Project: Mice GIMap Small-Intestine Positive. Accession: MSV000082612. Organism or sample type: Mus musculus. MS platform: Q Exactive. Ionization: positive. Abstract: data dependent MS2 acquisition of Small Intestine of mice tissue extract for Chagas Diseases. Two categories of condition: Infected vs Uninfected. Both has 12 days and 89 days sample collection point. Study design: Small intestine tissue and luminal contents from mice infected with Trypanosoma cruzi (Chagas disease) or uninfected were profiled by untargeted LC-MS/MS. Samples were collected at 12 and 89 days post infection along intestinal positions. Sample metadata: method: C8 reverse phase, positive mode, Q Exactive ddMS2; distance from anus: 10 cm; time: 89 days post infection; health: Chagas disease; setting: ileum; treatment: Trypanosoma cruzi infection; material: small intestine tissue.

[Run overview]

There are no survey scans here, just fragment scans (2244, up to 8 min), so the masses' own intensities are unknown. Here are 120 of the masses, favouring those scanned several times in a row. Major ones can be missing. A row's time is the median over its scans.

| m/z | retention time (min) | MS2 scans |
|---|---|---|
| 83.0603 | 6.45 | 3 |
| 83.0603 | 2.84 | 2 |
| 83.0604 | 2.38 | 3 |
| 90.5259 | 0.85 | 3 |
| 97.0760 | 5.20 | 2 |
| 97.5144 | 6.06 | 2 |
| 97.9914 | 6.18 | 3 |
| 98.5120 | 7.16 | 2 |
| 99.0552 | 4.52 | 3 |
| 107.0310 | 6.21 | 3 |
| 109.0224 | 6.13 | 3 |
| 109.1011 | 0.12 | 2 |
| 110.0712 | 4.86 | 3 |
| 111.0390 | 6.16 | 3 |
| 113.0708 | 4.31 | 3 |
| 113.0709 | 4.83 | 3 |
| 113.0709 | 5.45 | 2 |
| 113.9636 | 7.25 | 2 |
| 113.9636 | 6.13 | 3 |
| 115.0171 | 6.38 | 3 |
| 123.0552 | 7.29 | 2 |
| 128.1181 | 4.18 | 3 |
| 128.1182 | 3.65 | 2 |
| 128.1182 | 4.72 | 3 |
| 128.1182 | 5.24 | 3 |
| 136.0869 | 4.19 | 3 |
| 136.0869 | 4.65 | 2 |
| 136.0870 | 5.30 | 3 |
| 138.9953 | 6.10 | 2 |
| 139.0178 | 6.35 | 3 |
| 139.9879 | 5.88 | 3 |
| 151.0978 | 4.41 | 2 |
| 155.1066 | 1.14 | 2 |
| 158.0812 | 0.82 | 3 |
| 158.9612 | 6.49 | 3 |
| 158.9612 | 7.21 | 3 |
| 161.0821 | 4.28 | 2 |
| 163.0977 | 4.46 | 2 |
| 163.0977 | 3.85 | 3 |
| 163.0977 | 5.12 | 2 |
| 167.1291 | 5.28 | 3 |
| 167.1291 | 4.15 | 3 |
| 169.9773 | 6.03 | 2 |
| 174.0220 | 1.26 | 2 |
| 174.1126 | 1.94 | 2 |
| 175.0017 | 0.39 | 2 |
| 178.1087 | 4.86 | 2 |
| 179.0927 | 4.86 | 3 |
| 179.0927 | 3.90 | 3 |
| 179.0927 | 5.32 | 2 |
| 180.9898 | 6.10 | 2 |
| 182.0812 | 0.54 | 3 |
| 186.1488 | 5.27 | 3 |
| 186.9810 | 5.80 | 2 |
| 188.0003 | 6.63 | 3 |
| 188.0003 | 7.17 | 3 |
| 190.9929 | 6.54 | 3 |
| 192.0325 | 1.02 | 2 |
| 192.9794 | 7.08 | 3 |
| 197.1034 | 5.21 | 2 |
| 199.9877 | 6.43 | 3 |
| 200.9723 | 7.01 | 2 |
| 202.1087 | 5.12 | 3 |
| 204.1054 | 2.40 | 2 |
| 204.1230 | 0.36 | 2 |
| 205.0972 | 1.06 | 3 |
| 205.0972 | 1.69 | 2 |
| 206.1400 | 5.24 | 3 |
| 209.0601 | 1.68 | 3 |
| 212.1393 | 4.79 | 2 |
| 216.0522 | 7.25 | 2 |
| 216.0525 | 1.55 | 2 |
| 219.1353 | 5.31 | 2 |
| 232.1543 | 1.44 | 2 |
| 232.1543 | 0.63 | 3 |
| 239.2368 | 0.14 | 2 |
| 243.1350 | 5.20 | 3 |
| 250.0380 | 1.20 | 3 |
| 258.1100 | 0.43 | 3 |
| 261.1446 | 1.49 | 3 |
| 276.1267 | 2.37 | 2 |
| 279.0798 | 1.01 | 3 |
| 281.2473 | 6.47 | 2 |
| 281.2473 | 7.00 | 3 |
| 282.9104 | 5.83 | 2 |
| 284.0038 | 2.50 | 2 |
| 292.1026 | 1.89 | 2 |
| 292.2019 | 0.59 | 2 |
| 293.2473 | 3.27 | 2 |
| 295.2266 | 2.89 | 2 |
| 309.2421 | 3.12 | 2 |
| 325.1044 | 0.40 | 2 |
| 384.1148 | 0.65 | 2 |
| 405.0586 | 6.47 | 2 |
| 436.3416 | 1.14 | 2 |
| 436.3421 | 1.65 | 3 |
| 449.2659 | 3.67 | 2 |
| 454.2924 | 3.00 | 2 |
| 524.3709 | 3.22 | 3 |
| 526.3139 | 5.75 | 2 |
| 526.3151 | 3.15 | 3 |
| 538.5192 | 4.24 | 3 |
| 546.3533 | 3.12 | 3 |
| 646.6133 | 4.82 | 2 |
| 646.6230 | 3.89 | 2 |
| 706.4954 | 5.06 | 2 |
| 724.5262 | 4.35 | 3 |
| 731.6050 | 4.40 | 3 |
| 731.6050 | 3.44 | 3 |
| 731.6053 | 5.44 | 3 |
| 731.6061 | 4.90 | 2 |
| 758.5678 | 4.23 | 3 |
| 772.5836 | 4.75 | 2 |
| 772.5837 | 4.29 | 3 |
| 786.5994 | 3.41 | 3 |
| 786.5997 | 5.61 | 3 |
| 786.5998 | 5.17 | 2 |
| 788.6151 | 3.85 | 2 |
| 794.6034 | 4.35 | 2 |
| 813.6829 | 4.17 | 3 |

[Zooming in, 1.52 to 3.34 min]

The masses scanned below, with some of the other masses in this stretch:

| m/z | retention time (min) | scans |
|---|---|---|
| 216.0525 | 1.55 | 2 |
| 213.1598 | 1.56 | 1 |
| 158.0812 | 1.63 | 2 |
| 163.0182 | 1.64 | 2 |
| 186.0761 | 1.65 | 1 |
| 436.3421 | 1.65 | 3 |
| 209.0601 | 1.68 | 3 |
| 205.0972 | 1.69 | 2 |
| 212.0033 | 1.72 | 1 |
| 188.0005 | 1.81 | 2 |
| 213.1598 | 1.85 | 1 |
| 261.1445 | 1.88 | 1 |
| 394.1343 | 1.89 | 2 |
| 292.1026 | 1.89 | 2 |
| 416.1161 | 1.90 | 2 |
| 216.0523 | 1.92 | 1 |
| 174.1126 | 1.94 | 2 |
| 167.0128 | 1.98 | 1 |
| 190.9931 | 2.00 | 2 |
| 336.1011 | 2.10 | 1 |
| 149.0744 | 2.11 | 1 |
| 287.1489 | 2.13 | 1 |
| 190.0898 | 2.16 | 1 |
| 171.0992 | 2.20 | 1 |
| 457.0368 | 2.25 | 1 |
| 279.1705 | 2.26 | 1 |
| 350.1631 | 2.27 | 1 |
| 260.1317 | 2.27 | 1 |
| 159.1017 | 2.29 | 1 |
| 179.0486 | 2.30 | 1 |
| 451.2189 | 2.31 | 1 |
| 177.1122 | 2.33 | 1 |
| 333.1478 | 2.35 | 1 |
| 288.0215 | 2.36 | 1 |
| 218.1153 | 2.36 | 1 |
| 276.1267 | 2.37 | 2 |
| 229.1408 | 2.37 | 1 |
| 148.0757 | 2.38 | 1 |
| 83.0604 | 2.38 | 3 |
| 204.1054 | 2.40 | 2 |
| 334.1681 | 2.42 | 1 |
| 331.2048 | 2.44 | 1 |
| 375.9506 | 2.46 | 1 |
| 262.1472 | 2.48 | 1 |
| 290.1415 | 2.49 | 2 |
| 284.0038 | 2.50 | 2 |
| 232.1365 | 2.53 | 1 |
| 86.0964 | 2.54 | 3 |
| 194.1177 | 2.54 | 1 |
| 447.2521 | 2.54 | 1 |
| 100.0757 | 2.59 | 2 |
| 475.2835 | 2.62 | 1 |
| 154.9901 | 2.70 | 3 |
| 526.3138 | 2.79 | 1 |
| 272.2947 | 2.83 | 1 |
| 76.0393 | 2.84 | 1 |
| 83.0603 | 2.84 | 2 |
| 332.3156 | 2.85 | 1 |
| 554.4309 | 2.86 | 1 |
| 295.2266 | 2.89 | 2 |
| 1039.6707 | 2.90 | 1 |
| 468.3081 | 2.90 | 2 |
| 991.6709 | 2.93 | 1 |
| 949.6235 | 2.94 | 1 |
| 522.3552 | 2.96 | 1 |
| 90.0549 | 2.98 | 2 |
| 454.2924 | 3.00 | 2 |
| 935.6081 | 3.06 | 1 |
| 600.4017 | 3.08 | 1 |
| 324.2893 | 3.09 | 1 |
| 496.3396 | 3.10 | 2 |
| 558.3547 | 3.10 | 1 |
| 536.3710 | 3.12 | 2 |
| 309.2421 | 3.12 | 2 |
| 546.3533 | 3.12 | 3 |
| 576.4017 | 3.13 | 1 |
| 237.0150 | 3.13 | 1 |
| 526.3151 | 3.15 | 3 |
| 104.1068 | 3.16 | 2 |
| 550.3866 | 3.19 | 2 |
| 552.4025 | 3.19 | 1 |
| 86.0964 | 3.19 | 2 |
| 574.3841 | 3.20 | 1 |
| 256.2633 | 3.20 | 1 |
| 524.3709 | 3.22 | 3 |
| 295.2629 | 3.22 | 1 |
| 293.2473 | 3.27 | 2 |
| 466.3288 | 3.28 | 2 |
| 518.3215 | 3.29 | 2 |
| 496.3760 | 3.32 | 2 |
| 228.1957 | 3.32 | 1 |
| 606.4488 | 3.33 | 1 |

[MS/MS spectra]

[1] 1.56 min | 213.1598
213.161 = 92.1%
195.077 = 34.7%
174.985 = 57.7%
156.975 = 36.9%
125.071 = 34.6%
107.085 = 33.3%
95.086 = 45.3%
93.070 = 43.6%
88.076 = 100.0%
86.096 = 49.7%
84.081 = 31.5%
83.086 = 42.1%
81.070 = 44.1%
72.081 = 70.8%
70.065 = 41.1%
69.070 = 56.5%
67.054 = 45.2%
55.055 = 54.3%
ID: Ion C11H21N2O2+, likely [M+H]+ of C11H20N2O2; structure open.
Assigned peaks:
213.161 C11H21N2O2+ precursor
125.071 C6H9N2O+ loss of C5H12O
107.085 C8H11+
95.086 C7H11+
93.070 C7H9+
88.076 C4H10NO+
86.096 C5H12N+
84.081 C5H10N+
83.086 C6H11+
81.070 C6H9+
72.081 C4H10N+
70.065 C4H8N+
69.070 C5H9+
67.054 C5H7+
55.055 C4H7+

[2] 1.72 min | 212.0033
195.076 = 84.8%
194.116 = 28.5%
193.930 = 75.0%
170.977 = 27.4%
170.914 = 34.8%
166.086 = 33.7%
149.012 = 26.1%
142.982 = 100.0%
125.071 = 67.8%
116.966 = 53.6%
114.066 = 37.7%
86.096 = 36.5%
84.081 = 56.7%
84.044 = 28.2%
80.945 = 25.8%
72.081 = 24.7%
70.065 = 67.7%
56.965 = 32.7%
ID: Not annotated.

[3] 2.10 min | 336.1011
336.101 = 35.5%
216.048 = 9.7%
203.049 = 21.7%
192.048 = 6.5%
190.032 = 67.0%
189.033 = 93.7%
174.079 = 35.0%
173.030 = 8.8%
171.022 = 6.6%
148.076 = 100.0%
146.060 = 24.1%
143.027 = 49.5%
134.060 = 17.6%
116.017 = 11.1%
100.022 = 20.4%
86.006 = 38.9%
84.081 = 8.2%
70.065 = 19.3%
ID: Ion C15H18N3O4S+, likely [M+H]+ of C15H17N3O4S; structure open. Class: Carboxylic acids and derivatives.
Possible structures for C15H17N3O4S [M+H]+ (probability):
0.23 O=C(O)CNC(=O)C1CSC(Cc2c[nH]c3ccc(O)cc23)N1 (in silico)
0.77 something else
Assigned peaks:
336.101 C15H18N3O4S+ precursor
216.048 C12H10NOS+
203.049 C7H11N2O3S+
192.048 C10H10NOS+
190.032 C10H8NOS+
174.079 C10H10N2O+•
148.076 C9H10NO+
146.060 C9H8NO+
143.027 C5H7N2OS+
134.060 C8H8NO+
116.017 C4H6NOS+
100.022 C4H6NS+
86.006 C3H4NS+
84.081 C5H10N+
70.065 C4H8N+

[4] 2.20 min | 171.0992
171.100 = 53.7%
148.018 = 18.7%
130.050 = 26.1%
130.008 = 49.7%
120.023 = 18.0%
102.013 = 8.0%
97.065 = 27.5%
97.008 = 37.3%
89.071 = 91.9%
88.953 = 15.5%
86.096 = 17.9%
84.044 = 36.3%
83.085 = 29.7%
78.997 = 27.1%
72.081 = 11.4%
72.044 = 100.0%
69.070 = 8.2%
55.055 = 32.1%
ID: Low-mass fragments fit 97.065 C6H9O+.

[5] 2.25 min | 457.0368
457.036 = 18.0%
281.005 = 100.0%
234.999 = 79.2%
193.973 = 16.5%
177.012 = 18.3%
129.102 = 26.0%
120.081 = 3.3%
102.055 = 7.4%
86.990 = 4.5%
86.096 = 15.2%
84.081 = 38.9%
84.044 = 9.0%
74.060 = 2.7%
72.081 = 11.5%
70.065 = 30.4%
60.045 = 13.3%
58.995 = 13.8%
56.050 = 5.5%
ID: Ion C17H17N2O9S2+, likely [M+H]+ of C17H16N2O9S2; structure open. Class: Carboxylic acids and derivatives.
Assigned peaks:
457.036 C17H17N2O9S2+ precursor
281.005 C11H9N2O3S2+
177.012 C8H5N2OS+
102.055 C4H8NO2+
86.990 C3H3OS+
84.081 C5H10N+
84.044 C4H6NO+
72.081 C4H10N+
70.065 C4H8N+
60.045 C2H6NO+
58.995 C2H3S+
56.050 C3H6N+

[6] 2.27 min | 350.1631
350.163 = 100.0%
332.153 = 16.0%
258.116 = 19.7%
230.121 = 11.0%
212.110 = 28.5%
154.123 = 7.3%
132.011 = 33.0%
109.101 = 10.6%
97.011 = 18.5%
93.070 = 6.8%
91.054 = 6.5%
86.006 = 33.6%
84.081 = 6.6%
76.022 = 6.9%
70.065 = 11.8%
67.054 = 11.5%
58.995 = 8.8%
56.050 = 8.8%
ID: Ion C15H28NO6S+, likely [M+H]+ of C15H27NO6S; structure open.
Possible structures for C15H27NO6S [M+H]+ (probability):
0.21 O=C(CCCCCCCC1NC(C(=O)O)CS1)OCC(O)CO (in silico)
0.79 something else
Assigned peaks:
350.163 C15H28NO6S+ precursor
332.153 C15H26NO5S+ loss of H2O
258.116 C12H20NO3S+ loss of C3H8O3
230.121 C11H20NO2S+
212.110 C11H18NOS+
154.123 C9H16NO+
132.011 C4H6NO2S+
109.101 C8H13+
97.011 C5H5S+
93.070 C7H9+
91.054 C7H7+
86.006 C3H4NS+
84.081 C5H10N+
76.022 C2H6NS+
70.065 C4H8N+
67.054 C5H7+
58.995 C2H3S+
56.050 C3H6N+

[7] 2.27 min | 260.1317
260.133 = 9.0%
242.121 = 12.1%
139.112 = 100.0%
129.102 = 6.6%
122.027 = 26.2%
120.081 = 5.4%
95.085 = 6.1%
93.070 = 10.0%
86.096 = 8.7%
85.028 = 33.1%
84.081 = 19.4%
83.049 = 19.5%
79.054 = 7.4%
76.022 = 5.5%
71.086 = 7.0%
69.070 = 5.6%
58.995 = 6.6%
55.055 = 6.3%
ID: Ion formula probably C12H22NO3S+.
Assigned peaks:
260.133 C12H22NO3S+ precursor
242.121 C12H20NO2S+ loss of H2O
139.112 C9H15O+
122.027 C3H8NO2S+
120.081 C8H10N+
95.085 C7H11+
93.070 C7H9+
86.096 C5H12N+
85.028 C4H5O2+
84.081 C5H10N+
83.049 C5H7O+
79.054 C6H7+
76.022 C2H6NS+
71.086 C5H11+
69.070 C5H9+
58.995 C2H3S+
55.055 C4H7+

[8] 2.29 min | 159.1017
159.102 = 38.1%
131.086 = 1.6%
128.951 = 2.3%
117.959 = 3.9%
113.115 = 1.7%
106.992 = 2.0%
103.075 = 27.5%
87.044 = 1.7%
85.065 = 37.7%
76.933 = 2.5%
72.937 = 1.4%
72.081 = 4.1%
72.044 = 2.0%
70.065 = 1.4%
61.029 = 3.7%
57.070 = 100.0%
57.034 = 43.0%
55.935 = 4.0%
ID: Composition C8H15O3+; not identified further.
Possible structures (probability):
0.18 3-oxopropyl 3-methylbutanoate, CC(C)CC(=O)OCCC=O as [M+H]+
0.07 3-(3-methylbutyryl)-glycerol, CC(C)CC(=O)OCC(O)CO as [M+H-H2O]+
0.05 pentanoic acid 2,3-dihydroxy-propyl ester, CCCCC(=O)OCC(O)CO as [M+H-H2O]+
0.70 something else
Assigned peaks:
159.102 C8H15O3+ precursor
103.075 C5H11O2+ loss of C3H4O
85.065 C5H9O+ loss of C3H6O2
57.070 C4H9+
57.034 C3H5O+

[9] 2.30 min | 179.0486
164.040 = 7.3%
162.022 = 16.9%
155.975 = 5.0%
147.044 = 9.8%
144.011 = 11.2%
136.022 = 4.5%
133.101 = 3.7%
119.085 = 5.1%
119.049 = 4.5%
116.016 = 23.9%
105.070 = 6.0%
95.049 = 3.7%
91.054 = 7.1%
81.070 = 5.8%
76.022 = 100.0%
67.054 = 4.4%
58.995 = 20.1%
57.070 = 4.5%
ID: Composition C5H11N2O3S+; not identified further. Class: Carboxylic acids and derivatives. May be an in-source fragment.
Assigned peaks:
162.022 C5H8NO3S+ loss of NH3
144.011 C5H6NO2S+ loss of H2O + NH3
116.016 C4H6NOS+ loss of CH5NO2
76.022 C2H6NS+
67.054 C5H7+
58.995 C2H3S+
57.070 C4H9+

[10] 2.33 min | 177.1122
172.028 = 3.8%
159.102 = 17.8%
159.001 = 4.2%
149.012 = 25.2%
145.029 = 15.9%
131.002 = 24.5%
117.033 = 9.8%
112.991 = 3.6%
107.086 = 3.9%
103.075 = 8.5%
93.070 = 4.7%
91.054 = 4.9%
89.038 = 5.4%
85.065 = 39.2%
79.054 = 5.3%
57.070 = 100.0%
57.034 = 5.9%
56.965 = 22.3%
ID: Ion C8H17O4+, likely [M+H]+ of C8H16O4; structure open.
Possible structures for C8H16O4 [M+H]+ (probability):
0.26 pentanoic acid 2,3-dihydroxy-propyl ester, CCCCC(=O)OCC(O)CO
0.19 1,3-dihydroxypropan-2-yl 3-methylbutanoate, CC(C)CC(=O)OC(CO)CO
0.07 3-(3-methylbutyryl)-glycerol, CC(C)CC(=O)OCC(O)CO
0.04 1,3-dihydroxypropan-2-yl 2-methylbutanoate, CCC(C)C(=O)OC(CO)CO
0.44 something else
Assigned peaks:
159.102 C8H15O3+ loss of H2O
103.075 C5H11O2+ loss of C3H6O2
93.070 C7H9+
91.054 C7H7+
89.038 C7H5+
85.065 C5H9O+ loss of C3H8O3
79.054 C6H7+
57.070 C4H9+
57.034 C3H5O+

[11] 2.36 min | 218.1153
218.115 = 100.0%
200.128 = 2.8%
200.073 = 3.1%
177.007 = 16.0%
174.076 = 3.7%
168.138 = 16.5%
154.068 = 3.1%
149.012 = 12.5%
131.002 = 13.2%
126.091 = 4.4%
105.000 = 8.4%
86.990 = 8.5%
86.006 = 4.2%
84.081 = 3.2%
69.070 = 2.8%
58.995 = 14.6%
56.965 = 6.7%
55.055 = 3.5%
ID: Composition C11H17NNaO2+; not identified further. Another ion of the same compound would help confirm this.

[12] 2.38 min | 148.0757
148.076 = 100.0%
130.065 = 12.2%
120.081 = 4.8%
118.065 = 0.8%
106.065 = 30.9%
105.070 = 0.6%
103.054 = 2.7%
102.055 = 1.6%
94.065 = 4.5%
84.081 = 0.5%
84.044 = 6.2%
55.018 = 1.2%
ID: Likely O=C1CCc2ccccc2N1 (C9H9NO, [M+H]+). Class: Quinolines and derivatives.
Possible structures for C9H9NO [M+H]+ (probability):
0.72 O=C1CCc2ccccc2N1
0.28 something else
Assigned peaks:
148.076 C9H10NO+ precursor
130.065 C9H8N+ loss of H2O
120.081 C8H10N+ loss of CO
106.065 C7H8N+ loss of C2H2O
103.054 C8H7+ loss of CH3NO
94.065 C6H8N+ loss of C3H2O
84.044 C4H6NO+ loss of C5H4

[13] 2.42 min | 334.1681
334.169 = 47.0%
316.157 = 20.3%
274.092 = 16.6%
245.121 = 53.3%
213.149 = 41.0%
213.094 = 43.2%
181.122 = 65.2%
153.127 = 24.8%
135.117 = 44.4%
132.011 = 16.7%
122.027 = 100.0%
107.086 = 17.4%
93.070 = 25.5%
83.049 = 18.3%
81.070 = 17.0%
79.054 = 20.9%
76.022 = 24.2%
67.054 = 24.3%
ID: Ion C15H28NO5S+, likely [M+H]+ of C15H27NO5S; structure open. Class: Carboxylic acids and derivatives.
Possible structures for C15H27NO5S [M+H]+ (probability):
0.11 COC(=O)CCCCCCCC(CC=O)SCC(N)C(=O)O (in silico)
0.89 something else
Assigned peaks:
334.169 C15H28NO5S+ precursor
316.157 C15H26NO4S+ loss of H2O
245.121 C12H21O3S+ loss of C3H7NO2
213.149 C12H21O3+
213.094 C11H17O2S+
181.122 C11H17O2+
153.127 C10H17O+
135.117 C10H15+
132.011 C4H6NO2S+
122.027 C3H8NO2S+
107.086 C8H11+
93.070 C7H9+
83.049 C5H7O+
81.070 C6H9+
79.054 C6H7+
76.022 C2H6NS+
67.054 C5H7+

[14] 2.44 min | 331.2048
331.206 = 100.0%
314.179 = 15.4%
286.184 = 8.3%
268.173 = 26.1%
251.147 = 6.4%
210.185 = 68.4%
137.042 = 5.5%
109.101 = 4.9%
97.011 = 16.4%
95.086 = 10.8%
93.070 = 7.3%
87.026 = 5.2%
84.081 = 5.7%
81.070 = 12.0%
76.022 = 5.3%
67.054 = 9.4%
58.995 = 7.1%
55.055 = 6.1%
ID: Ion C16H31N2O3S+, likely [M+H]+ of C16H30N2O3S; structure open.
Assigned peaks:
331.206 C16H31N2O3S+ precursor
314.179 C16H28NO3S+ loss of NH3
286.184 C15H28NO2S+ loss of CH3NO
268.173 C15H26NOS+ loss of CH5NO2
251.147 C15H23OS+
210.185 C13H24NO+
137.042 C8H9S+
109.101 C8H13+
97.011 C5H5S+
95.086 C7H11+
93.070 C7H9+
87.026 C4H7S+
84.081 C5H10N+
81.070 C6H9+
76.022 C2H6NS+
67.054 C5H7+
58.995 C2H3S+
55.055 C4H7+

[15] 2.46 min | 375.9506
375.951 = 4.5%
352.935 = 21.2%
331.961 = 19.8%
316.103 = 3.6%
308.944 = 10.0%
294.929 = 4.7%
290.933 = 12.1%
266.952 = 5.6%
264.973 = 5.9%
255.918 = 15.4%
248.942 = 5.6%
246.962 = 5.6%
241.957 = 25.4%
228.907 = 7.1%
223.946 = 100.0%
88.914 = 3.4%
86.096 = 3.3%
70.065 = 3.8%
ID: Reads as inorganic or metal-containing ion.

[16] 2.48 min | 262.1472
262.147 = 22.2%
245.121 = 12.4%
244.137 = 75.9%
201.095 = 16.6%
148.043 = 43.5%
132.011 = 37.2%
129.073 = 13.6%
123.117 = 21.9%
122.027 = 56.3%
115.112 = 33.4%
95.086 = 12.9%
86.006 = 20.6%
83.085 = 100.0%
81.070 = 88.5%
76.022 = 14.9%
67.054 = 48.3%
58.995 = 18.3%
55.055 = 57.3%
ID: Ion C12H24NO3S+, likely [M+H]+ of C12H23NO3S; structure open. Class: Carboxylic acids and derivatives.
Possible structures for C12H23NO3S [M+H]+ (probability):
0.18 CCCCCC(O)C=CCNC(CS)C(=O)O
0.13 CCCCCCC(O)CC1NC(C(=O)O)CS1 (in silico)
0.69 something else
Assigned peaks:
262.147 C12H24NO3S+ precursor
245.121 C12H21O3S+ loss of NH3
244.137 C12H22NO2S+ loss of H2O
201.095 C10H17O2S+ loss of C2H7NO
148.043 C5H10NO2S+
132.011 C4H6NO2S+
129.073 C7H13S+
123.117 C9H15+
122.027 C3H8NO2S+
115.112 C7H15O+
95.086 C7H11+
86.006 C3H4NS+
83.085 C6H11+
81.070 C6H9+
76.022 C2H6NS+
67.054 C5H7+
58.995 C2H3S+
55.055 C4H7+

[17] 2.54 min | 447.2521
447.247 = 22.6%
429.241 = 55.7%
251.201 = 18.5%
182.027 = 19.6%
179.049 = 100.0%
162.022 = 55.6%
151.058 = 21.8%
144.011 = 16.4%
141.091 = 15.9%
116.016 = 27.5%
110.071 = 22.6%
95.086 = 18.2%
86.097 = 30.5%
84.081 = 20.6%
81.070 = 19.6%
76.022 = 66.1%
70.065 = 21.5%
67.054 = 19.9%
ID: Ion C21H39N2O6S+, likely [M+H]+ of C21H38N2O6S; structure open.
Possible structures for C21H38N2O6S [M+H]+ (probability):
0.13 O=C(O)CCCCCCCCCCCCCCC(=O)NC(CS)C(=O)NCC(=O)O (in silico)
0.87 something else
Assigned peaks:
429.241 C21H37N2O5S+ loss of H2O
251.201 C16H27O2+
182.027 C8H8NO2S+
162.022 C5H8NO3S+
151.058 C9H11S+
144.011 C5H6NO2S+
141.091 C8H13O2+
116.016 C4H6NOS+
95.086 C7H11+
86.097 C5H12N+
84.081 C5H10N+
81.070 C6H9+
76.022 C2H6NS+
70.065 C4H8N+
67.054 C5H7+

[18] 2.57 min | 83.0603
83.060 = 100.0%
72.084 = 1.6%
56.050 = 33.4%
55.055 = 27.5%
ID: Ion C4H7N2+, likely [M+H]+ of C4H6N2; structure open. This scan alone may not settle the call.
Possible structures for C4H6N2 [M+H]+ (probability):
0.24 Fomepizole, Cc1cn[nH]c1
0.05 4-methylimidazole, Cc1cnc[nH]1
0.04 2-Methylimidazole, Cc1ncc[nH]1
0.67 something else
Assigned peaks:
83.060 C4H7N2+ precursor
56.050 C3H6N+ loss of HCN

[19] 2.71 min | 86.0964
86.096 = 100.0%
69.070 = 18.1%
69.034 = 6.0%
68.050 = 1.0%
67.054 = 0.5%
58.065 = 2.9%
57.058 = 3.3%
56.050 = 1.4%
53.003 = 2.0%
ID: Ion C5H12N+, likely [M+H]+ of C5H11N; structure open.
Possible structures for C5H11N [M+H]+ (probability):
0.05 pentan-2-imine, CCCC(C)=N
0.05 Piperidine, C1CCNCC1
0.90 something else
Assigned peaks:
86.096 C5H12N+ precursor
69.070 C5H9+ loss of NH3
58.065 C3H8N+ loss of C2H4
56.050 C3H6N+ loss of C2H6

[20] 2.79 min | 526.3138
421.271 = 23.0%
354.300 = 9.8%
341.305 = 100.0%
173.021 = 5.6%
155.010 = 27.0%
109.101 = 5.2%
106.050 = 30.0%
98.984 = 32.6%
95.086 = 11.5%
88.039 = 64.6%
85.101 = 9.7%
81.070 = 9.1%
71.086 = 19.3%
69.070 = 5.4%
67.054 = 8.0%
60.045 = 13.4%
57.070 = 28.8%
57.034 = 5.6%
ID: A weak lead: LPS 18:0, C24H48NO9P, [M+H]+.
Assigned peaks:
421.271 C21H42O6P+
354.300 C21H40NO3+
341.305 C21H41O3+
173.021 C3H10O6P+
155.010 C3H8O5P+
109.101 C8H13+
106.050 C3H8NO3+
98.984 H4O4P+
95.086 C7H11+
88.039 C3H6NO2+
85.101 C6H13+
81.070 C6H9+
71.086 C5H11+
69.070 C5H9+
67.054 C5H7+
60.045 C2H6NO+
57.070 C4H9+
57.034 C3H5O+

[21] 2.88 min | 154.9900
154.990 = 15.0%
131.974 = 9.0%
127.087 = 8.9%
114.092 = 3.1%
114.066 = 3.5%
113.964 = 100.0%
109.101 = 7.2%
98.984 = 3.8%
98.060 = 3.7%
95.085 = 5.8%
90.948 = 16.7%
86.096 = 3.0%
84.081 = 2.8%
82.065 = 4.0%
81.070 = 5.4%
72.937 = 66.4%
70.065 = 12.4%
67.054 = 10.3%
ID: Probably not a sample metabolite as such: iron adduct ion, FeC4H7N2O+.

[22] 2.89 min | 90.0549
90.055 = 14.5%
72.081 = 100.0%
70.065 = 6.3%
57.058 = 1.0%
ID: Composition C3H8NO2+; not identified further. Some main peaks are unassigned, so the spectrum may be mixed.

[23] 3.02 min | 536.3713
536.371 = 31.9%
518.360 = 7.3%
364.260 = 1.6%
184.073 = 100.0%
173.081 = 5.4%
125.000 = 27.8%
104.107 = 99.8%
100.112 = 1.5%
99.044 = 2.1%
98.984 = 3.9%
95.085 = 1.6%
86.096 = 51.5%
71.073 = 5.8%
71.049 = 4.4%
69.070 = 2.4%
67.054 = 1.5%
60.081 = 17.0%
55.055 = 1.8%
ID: Fragments are those of a lysophosphatidylcholine. Mass fits LPC 19:1, C27H54NO7P, as [M+H]+.
Assigned peaks:
536.371 C27H55NO7P+ precursor
518.360 C27H53NO6P+ loss of H2O
184.073 C5H15NO4P+
173.081 C8H13O4+
125.000 C2H6O4P+
104.107 C5H14NO+
86.096 C5H12N+
71.049 C4H7O+
60.081 C3H10N+

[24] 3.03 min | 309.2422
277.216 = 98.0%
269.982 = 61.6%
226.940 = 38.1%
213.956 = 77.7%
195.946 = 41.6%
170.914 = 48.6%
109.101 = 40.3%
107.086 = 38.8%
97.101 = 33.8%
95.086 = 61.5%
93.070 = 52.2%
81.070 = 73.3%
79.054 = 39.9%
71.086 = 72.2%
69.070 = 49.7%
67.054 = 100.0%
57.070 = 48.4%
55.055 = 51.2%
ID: Precursor loses CH4O to 277.216. Low-mass fragments fit 109.101 C8H13+, 107.086 C8H11+, 97.101 C7H13+, 95.086 C7H11+, 93.070 C7H9+, 81.070 C6H9+, 79.054 C6H7+, 71.086 C5H11+, 69.070 C5H9+, 67.054 C5H7+, 57.070 C4H9+, 55.055 C4H7+.

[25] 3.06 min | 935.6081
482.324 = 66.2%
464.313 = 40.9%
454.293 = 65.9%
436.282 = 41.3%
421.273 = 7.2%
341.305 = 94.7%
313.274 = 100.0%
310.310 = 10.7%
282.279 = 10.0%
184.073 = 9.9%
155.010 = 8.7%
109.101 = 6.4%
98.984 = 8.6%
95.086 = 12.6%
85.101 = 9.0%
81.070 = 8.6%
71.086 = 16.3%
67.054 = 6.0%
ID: A weak lead: LPC 14:0, C22H46NO7P, [2M+H]+. Another ion of the same compound would help confirm this.
Assigned peaks:
482.324 C23H49NO7P+
464.313 C23H47NO6P+
454.293 C21H45NO7P+
436.282 C21H43NO6P+
341.305 C21H41O3+
313.274 C19H37O3+
310.310 C20H40NO+
282.279 C18H36NO+
184.073 C5H15NO4P+
155.010 C3H8O5P+
109.101 C8H13+
98.984 H4O4P+
95.086 C7H11+
85.101 C6H13+
81.070 C6H9+
71.086 C5H11+
67.054 C5H7+

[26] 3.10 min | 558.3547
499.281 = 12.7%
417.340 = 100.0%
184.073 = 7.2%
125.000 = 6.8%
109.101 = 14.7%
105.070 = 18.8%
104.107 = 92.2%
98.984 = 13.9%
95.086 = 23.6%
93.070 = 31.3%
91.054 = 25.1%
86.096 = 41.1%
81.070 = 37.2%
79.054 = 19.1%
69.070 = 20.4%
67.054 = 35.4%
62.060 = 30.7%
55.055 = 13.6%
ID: Elutes with scan 23, and the two masses fit one molecule, C27H54NO7P, as [M+H]+ there and [M+Na]+ here. That would make the ion C27H54NNaO7P+.
Assigned peaks:
499.281 C24H45NaO7P+ loss of C3H9N
109.101 C8H13+
105.070 C8H9+
104.107 C5H14NO+
95.086 C7H11+
93.070 C7H9+
91.054 C7H7+
86.096 C5H12N+
81.070 C6H9+
79.054 C6H7+
69.070 C5H9+
67.054 C5H7+
62.060 C2H8NO+
55.055 C4H7+

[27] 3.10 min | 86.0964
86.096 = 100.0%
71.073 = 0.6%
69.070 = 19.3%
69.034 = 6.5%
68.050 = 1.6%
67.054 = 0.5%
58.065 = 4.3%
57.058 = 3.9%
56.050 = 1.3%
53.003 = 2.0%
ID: Ion C5H12N+, likely [M+H]+ of C5H11N; structure open.
Possible structures for C5H11N [M+H]+ (probability):
0.10 pentan-2-imine, CCCC(C)=N
0.10 Piperidine, C1CCNCC1
0.80 something else
Assigned peaks:
86.096 C5H12N+ precursor
69.070 C5H9+ loss of NH3
58.065 C3H8N+ loss of C2H4
56.050 C3H6N+ loss of C2H6

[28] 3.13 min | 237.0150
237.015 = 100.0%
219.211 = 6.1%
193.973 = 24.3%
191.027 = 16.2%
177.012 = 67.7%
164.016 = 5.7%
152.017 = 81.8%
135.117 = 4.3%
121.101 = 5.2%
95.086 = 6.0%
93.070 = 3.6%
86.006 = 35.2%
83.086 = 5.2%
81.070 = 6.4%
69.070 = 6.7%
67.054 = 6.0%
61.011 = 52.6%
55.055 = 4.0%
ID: Tentatively 2-(4,5-dihydro-1,3-thiazol-2-yl)-1,3-benzothiazol-6-ol, Oc1ccc2nc(C3=NCCS3)sc2c1 (C10H8N2OS2, [M+H]+). Class: Benzothiazoles.
Possible structures for C10H8N2OS2 [M+H]+ (probability):
0.52 2-(4,5-dihydro-1,3-thiazol-2-yl)-1,3-benzothiazol-6-ol, Oc1ccc2nc(C3=NCCS3)sc2c1
0.04 2-(4,5-dihydro-1,3-thiazol-2-yl)-1,2-benzothiazol-3-one, O=c1c2ccccc2sn1C1=NCCS1
0.04 2-(4,5-dihydro-1,3-thiazol-2-yl)-1,3-benzothiazol-4-ol, Oc1cccc2sc(C3=NCCS3)nc12
0.40 something else
Assigned peaks:
237.015 C10H9N2OS2+ precursor
191.027 C9H7N2OS+ loss of CH2S
177.012 C8H5N2OS+ loss of C2H4S
164.016 C8H6NOS+ loss of C2H3NS
152.017 C7H6NOS+ loss of C3H3NS
86.006 C3H4NS+
61.011 C2H5S+

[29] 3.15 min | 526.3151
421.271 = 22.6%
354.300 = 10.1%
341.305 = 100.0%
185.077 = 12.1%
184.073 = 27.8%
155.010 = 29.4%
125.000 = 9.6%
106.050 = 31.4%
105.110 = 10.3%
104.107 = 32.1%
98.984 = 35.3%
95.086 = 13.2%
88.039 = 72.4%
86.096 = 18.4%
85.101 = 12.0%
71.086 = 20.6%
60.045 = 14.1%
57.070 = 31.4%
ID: A weak lead: LPS 18:0, C24H48NO9P, [M+H]+.
Assigned peaks:
421.271 C21H42O6P+
354.300 C21H40NO3+
341.305 C21H41O3+
184.073 C5H15NO4P+
155.010 C3H8O5P+
125.000 C2H6O4P+
106.050 C3H8NO3+
104.107 C5H14NO+
98.984 H4O4P+
95.086 C7H11+
88.039 C3H6NO2+
86.096 C5H12N+
85.101 C6H13+
71.086 C5H11+
60.045 C2H6NO+
57.070 C4H9+

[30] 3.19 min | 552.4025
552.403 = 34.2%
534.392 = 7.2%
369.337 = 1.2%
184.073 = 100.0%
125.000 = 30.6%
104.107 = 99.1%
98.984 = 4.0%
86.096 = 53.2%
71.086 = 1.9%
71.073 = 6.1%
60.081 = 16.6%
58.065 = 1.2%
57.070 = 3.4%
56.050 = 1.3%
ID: Level 3: LPC 20:0 | C28H58NO7P | [M+H]+. The spectrum gives chain length, not branching or attachment site.
Assigned peaks:
552.403 C28H59NO7P+ precursor
534.392 C28H57NO6P+ loss of H2O
184.073 C5H15NO4P+
125.000 C2H6O4P+
104.107 C5H14NO+
86.096 C5H12N+
60.081 C3H10N+

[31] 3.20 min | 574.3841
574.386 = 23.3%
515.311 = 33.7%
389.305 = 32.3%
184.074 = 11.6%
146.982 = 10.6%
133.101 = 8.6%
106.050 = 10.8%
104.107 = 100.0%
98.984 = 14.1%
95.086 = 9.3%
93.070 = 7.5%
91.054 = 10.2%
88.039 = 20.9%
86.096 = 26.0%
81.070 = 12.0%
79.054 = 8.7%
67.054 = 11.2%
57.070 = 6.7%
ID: Appears at about the same time as scan 30, and the two masses fit one molecule, C28H58NO7P, as [M+H]+ there and [M+Na]+ here. Probably LPC 20:0, C28H58NO7P, as [M+Na]+.
Assigned peaks:
574.386 C28H58NNaO7P+ precursor
515.311 C25H49NaO7P+ loss of C3H9N
389.305 C25H41O3+
146.982 C2H5NaO4P+
133.101 C10H13+
106.050 C3H8NO3+
104.107 C5H14NO+
95.086 C7H11+
93.070 C7H9+
91.054 C7H7+
88.039 C3H6NO2+
86.096 C5H12N+
81.070 C6H9+
79.054 C6H7+
67.054 C5H7+
57.070 C4H9+

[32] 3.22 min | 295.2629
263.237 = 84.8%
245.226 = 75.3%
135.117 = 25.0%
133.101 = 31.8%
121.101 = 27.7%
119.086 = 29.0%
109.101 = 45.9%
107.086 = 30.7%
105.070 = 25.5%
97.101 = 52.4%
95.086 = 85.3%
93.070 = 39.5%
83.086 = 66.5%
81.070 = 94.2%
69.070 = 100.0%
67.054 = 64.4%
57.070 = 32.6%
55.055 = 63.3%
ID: A weak lead: FA 18:1;O methyl ester, C19H36O3, [M+H-H2O]+.
Assigned peaks:
263.237 C18H31O+ loss of CH4O
245.226 C18H29+
135.117 C10H15+
133.101 C10H13+
121.101 C9H13+
119.086 C9H11+
109.101 C8H13+
107.086 C8H11+
105.070 C8H9+
97.101 C7H13+
95.086 C7H11+
93.070 C7H9+
83.086 C6H11+
81.070 C6H9+
69.070 C5H9+
67.054 C5H7+
57.070 C4H9+
55.055 C4H7+

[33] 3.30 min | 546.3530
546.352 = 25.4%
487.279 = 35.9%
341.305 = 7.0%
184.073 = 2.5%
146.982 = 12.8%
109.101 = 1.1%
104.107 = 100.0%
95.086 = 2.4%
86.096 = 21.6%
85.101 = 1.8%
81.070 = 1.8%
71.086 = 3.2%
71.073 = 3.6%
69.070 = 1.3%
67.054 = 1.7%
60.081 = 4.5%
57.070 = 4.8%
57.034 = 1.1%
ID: Ion C26H54NNaO7P+, likely [M+Na]+ of C26H54NO7P; structure open. Class: Glycerophospholipids.
Assigned peaks:
546.352 C26H54NNaO7P+ precursor
487.279 C23H45NaO7P+ loss of C3H9N
341.305 C21H41O3+
146.982 C2H5NaO4P+
104.107 C5H14NO+
86.096 C5H12N+
60.081 C3H10N+
57.070 C4H9+

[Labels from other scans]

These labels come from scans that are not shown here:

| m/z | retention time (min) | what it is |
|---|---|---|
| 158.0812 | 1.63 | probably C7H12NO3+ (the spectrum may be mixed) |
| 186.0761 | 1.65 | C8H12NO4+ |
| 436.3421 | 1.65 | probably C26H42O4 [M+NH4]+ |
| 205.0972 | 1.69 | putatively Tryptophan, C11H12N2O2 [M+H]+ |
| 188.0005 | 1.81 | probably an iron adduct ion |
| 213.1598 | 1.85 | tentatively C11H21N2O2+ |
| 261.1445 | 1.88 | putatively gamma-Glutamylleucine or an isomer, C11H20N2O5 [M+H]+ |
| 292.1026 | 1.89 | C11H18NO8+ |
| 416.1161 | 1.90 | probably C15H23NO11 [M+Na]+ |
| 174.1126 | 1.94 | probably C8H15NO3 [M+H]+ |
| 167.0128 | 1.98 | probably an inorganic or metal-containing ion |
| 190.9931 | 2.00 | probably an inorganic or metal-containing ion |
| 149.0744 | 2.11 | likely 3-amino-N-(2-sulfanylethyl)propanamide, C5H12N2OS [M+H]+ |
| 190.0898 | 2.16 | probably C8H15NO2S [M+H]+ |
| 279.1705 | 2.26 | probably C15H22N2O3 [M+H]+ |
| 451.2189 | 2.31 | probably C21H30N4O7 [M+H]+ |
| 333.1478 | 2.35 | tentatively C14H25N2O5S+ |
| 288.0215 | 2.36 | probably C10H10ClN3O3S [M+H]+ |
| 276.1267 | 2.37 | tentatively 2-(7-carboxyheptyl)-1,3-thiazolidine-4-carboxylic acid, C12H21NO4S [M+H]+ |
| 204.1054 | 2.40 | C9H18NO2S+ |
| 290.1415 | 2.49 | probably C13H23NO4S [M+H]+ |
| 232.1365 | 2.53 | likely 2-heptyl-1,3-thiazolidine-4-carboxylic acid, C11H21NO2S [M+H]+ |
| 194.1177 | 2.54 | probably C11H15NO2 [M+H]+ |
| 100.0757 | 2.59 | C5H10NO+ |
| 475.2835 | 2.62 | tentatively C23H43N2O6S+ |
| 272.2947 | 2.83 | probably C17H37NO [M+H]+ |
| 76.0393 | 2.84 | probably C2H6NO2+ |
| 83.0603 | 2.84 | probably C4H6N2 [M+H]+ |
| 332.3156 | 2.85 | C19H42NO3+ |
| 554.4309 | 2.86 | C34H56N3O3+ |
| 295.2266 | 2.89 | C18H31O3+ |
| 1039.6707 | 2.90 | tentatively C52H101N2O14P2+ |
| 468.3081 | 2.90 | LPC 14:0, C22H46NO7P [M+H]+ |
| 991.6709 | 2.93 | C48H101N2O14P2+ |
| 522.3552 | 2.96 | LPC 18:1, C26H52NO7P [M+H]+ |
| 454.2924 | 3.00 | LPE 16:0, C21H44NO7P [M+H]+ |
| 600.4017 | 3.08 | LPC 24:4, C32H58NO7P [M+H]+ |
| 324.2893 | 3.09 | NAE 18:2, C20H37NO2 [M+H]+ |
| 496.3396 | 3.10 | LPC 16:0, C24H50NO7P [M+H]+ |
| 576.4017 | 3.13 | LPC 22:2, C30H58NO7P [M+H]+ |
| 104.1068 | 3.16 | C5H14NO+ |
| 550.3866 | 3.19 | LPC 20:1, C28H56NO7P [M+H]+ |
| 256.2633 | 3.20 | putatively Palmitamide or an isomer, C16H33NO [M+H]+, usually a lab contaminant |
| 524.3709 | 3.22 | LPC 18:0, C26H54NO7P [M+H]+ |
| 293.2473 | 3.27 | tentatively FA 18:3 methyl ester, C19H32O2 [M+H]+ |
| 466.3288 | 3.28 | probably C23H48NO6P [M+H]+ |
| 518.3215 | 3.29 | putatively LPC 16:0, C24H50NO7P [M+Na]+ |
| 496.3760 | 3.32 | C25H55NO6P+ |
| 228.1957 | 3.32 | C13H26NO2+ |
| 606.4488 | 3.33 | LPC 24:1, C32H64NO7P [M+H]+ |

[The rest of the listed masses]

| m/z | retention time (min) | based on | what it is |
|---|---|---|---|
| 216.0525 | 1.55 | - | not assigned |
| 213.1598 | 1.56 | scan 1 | probably C11H20N2O2 [M+H]+ |
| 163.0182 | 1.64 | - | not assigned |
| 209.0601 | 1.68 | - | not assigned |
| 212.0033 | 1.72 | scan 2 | not assigned |
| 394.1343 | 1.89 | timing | probably [M+H]+ of the molecule that gives 416.1161 (C15H23NO11) |
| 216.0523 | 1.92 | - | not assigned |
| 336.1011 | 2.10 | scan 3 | probably C15H17N3O4S [M+H]+ |
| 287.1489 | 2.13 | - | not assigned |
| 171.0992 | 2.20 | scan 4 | not assigned |
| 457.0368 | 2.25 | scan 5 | probably C17H16N2O9S2 [M+H]+ |
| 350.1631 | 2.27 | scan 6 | probably C15H27NO6S [M+H]+ |
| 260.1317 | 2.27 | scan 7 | tentatively C12H22NO3S+ |
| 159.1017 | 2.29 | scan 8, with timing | probably [M+H-H2O]+ of the molecule that gives 177.1122 (C8H16O4) |
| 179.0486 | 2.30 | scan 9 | C5H11N2O3S+ |
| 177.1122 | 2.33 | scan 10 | probably C8H16O4 [M+H]+ |
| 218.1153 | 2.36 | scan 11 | probably C11H17NNaO2+ |
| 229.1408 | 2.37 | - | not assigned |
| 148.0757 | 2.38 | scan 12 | likely O=C1CCc2ccccc2N1, C9H9NO [M+H]+ |
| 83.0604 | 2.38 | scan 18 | probably C4H6N2 [M+H]+ |
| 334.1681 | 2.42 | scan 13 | probably C15H27NO5S [M+H]+ |
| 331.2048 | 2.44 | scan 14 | probably C16H30N2O3S [M+H]+ |
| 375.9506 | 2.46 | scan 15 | probably an inorganic or metal-containing ion |
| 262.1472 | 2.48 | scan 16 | probably C12H23NO3S [M+H]+ |
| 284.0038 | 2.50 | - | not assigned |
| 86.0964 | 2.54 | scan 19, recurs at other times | probably C5H11N [M+H]+ (perhaps background, or a peak's tail) |
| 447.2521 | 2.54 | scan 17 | probably C21H38N2O6S [M+H]+ |
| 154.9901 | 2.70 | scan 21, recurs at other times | probably an iron adduct ion (perhaps background, or a peak's tail) |
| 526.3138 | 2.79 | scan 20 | tentatively LPS 18:0, C24H48NO9P [M+H]+ |
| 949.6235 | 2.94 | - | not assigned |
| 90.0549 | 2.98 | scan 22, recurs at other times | probably C3H8NO2+ (the spectrum may be mixed) (perhaps background, or a peak's tail) |
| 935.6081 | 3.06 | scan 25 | tentatively LPC 14:0, C22H46NO7P [2M+H]+ |
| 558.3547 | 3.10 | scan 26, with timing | probably [M+Na]+ of the molecule that gives 536.3710 (LPC 19:1) |
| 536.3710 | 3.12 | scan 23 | LPC 19:1, C27H54NO7P [M+H]+ |
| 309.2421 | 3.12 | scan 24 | not assigned |
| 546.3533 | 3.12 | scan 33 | probably C26H54NO7P [M+Na]+ |
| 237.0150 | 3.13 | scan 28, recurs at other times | tentatively 2-(4,5-dihydro-1,3-thiazol-2-yl)-1,3-benzothiazol-6-ol, C10H8N2OS2 [M+H]+ (perhaps background, or a peak's tail) |
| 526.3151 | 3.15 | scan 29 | tentatively LPS 18:0, C24H48NO9P [M+H]+ |
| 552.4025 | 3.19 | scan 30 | LPC 20:0, C28H58NO7P [M+H]+ |
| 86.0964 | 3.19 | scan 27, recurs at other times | probably C5H11N [M+H]+ (perhaps background, or a peak's tail) |
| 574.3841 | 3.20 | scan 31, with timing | probably [M+Na]+ of the molecule that gives 552.4025 (LPC 20:0) |
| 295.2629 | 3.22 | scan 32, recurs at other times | tentatively FA 18:1;O methyl ester, C19H36O3 [M+H-H2O]+ (perhaps background, or a peak's tail) |

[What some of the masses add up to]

- At 1.90 min, 2 masses probably come from one molecule, C15H23NO11: 416.1161 [M+Na]+ and 394.1343 [M+H]+.
- At 2.33 min, 2 masses probably come from one molecule, C8H16O4: 177.1122 [M+H]+ and 159.1017 [M+H-H2O]+.
- At 3.12 min, 2 masses probably come from one molecule, LPC 19:1 (C27H54NO7P): 536.3710 [M+H]+ and 558.3547 [M+Na]+.
- At 3.19 min, 2 masses probably come from one molecule, LPC 20:0 (C28H58NO7P): 552.4025 [M+H]+ and 574.3841 [M+Na]+.